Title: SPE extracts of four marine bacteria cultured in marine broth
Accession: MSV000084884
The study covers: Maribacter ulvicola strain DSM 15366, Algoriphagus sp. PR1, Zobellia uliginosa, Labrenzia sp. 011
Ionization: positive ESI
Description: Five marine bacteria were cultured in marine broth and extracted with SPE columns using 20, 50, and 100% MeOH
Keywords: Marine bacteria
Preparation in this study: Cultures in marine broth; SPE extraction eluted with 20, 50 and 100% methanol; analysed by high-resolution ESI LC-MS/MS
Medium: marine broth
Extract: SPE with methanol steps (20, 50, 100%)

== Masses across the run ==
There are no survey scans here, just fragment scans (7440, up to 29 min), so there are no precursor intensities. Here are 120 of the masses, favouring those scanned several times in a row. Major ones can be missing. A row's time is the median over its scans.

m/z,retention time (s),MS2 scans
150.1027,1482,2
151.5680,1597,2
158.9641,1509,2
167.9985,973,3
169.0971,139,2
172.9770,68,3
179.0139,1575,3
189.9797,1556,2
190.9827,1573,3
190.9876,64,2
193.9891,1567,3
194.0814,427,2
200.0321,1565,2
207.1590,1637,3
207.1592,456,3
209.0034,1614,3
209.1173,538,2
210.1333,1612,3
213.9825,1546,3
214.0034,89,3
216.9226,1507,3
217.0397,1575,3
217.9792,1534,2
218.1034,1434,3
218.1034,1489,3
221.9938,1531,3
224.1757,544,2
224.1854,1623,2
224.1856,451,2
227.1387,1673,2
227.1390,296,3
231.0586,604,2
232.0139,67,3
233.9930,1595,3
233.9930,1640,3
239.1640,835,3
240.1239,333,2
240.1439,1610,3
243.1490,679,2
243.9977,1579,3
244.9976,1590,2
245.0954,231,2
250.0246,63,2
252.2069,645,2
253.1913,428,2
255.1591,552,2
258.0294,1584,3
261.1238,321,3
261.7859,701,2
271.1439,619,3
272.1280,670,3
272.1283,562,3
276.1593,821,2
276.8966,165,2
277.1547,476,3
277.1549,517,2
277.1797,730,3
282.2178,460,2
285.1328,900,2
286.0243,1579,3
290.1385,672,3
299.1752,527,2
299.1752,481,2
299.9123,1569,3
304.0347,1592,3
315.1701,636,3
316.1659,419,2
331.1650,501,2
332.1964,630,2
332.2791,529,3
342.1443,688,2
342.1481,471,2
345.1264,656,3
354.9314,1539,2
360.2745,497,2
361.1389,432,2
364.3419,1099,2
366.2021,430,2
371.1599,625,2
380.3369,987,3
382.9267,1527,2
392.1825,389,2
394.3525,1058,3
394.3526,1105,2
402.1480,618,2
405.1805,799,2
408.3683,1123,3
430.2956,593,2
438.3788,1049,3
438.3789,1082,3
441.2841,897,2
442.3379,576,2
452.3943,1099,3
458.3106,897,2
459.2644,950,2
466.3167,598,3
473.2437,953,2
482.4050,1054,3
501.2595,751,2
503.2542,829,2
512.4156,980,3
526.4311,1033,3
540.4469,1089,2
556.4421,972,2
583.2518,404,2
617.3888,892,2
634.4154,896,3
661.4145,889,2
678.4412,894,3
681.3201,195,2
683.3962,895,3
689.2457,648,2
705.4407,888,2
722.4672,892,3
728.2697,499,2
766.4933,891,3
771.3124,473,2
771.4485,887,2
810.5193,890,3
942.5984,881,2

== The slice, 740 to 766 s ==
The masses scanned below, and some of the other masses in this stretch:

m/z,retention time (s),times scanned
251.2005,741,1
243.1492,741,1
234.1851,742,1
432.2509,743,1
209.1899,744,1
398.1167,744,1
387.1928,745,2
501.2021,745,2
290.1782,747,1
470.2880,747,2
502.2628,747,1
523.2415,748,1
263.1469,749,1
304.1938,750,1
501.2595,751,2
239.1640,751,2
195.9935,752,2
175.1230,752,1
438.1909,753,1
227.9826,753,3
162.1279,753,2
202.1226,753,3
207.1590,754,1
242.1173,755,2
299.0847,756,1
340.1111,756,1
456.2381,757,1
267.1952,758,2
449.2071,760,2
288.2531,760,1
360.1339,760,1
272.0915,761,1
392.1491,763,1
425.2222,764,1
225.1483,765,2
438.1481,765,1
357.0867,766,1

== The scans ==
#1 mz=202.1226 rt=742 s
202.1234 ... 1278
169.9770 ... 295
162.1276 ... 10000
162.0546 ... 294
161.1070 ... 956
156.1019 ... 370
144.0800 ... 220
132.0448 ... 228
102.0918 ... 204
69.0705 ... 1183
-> Best ion formula, uncertain: C13H16NO+.

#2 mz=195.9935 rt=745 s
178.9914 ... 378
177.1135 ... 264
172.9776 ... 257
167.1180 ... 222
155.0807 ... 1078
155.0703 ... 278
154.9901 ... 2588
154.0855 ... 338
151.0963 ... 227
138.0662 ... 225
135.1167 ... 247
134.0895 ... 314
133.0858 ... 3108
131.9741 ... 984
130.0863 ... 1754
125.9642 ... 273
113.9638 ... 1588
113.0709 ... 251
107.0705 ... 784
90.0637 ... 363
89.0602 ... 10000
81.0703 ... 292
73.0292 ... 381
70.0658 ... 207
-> No confident match or formula.

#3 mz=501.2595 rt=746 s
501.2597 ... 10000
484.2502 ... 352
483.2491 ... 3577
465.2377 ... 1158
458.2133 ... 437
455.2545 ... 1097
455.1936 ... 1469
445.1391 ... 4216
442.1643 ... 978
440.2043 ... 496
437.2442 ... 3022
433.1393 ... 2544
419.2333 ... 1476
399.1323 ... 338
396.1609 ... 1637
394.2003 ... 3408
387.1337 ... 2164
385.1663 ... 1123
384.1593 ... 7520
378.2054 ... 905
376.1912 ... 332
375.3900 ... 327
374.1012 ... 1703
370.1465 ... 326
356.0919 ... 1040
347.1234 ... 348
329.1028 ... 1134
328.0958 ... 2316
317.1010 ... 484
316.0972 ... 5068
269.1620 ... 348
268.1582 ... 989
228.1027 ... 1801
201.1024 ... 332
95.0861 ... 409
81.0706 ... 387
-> Precursor loses H2O to 483.2491, 2 H2O to 465.2377, CH2O2 to 455.2545, CH2O2 + H2O to 437.2442. Small ions: 95.0861 C7H11+, 81.0706 C6H9+.

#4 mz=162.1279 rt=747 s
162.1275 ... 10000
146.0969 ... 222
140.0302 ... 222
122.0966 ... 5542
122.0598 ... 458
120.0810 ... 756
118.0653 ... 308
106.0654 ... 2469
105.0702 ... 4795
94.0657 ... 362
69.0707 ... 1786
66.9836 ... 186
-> Ion formula C11H16N+; adduct and structure open.

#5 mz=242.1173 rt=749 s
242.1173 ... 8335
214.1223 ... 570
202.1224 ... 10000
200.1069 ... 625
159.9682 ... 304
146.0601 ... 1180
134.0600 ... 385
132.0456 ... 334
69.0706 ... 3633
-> Best ion formula, uncertain: C15H16NO2+.

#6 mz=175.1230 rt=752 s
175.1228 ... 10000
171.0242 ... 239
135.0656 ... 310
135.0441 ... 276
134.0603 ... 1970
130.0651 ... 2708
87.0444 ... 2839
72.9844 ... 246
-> Ion formula C11H15N2+; adduct and structure open.

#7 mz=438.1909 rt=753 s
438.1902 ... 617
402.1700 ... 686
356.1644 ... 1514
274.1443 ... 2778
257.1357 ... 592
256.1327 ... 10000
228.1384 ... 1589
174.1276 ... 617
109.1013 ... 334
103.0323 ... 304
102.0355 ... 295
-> Best ion formula, uncertain: C25H28NO6+.

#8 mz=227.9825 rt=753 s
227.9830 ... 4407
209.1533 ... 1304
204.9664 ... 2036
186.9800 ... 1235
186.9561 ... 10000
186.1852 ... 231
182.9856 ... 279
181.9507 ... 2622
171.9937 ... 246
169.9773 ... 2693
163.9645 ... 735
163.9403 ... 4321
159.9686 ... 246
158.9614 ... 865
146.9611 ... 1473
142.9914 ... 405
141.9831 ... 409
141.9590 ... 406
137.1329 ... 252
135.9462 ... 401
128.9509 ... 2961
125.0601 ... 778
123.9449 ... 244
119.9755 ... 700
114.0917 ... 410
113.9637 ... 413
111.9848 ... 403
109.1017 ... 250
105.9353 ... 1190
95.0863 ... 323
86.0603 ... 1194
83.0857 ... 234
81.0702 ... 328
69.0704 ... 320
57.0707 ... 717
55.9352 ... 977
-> Likely inorganic or metal-containing ion.

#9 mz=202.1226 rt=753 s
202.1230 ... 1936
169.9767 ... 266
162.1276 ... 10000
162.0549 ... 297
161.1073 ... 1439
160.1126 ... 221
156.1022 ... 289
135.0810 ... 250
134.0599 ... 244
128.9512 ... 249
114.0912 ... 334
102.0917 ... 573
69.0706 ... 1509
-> Best ion formula, uncertain: C13H16NO+.

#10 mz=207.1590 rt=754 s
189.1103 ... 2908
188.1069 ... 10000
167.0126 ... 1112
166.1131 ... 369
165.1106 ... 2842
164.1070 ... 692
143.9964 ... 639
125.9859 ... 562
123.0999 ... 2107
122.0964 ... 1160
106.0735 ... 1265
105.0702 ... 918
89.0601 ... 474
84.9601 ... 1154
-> Best ion formula, uncertain: C10H23O4+. The call may need more than this one scan. Some main peaks are unassigned, so the spectrum may be mixed.

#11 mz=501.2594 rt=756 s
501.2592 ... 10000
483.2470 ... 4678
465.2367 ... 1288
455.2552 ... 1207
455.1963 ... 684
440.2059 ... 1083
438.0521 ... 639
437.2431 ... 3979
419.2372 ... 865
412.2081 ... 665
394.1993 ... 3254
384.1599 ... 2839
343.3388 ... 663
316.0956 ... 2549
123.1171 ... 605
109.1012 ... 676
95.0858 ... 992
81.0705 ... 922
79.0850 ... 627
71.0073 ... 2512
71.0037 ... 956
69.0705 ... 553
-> Best ion formula, uncertain: C27H37N2O7+.

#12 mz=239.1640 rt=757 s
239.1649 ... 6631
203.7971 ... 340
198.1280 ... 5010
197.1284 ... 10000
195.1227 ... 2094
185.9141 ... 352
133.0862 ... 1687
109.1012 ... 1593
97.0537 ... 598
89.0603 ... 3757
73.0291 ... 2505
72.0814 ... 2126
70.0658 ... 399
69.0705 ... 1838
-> Best ion formula, uncertain: C14H23O3+. The call may need more than this one scan. Some main peaks are unassigned, so the spectrum may be mixed.

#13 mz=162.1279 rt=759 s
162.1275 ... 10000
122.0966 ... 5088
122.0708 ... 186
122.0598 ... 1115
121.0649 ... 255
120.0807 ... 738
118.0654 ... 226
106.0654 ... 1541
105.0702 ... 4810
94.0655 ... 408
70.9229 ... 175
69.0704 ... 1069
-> Ion formula C11H16N+; adduct and structure open.

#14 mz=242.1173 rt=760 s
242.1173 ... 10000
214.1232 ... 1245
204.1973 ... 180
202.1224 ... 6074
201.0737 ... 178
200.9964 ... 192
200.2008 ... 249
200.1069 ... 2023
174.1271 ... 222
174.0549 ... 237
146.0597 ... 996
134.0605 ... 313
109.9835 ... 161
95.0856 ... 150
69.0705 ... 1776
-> Best ion formula, uncertain: C15H16NO2+.

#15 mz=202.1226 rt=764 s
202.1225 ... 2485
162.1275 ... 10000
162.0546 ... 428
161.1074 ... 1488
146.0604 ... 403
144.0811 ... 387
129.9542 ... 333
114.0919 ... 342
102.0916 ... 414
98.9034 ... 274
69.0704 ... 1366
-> Best ion formula, uncertain: C13H16NO+.

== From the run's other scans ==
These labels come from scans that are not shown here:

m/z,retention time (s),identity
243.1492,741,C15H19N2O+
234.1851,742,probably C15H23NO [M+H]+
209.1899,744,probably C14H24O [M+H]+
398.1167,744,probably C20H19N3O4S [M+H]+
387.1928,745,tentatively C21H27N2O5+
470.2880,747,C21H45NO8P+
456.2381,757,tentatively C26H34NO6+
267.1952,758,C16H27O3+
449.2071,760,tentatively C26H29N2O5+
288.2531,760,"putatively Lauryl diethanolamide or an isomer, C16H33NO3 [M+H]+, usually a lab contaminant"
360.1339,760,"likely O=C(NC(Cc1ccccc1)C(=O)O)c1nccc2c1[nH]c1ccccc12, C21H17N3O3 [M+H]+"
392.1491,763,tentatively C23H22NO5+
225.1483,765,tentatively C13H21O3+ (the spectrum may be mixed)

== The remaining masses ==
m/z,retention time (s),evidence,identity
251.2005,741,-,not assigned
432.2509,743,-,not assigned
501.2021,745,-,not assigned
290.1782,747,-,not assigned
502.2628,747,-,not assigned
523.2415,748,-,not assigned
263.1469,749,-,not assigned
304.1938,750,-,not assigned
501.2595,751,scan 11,tentatively C27H37N2O7+
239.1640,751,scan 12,tentatively C14H23O3+ (the spectrum may be mixed)
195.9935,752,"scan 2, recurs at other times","not assigned (perhaps background, or a peak's tail)"
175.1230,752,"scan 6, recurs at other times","probably C11H15N2+ (perhaps background, or a peak's tail)"
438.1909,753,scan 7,tentatively C25H28NO6+
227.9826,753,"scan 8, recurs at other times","probably an inorganic or metal-containing ion (perhaps background, or a peak's tail)"
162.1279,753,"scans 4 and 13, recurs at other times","C11H16N+ (perhaps background, or a peak's tail)"
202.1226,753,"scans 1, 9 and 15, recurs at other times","tentatively C13H16NO+ (perhaps background, or a peak's tail)"
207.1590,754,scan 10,tentatively C10H23O4+ (the spectrum may be mixed)
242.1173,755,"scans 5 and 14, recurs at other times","tentatively C15H16NO2+ (perhaps background, or a peak's tail)"
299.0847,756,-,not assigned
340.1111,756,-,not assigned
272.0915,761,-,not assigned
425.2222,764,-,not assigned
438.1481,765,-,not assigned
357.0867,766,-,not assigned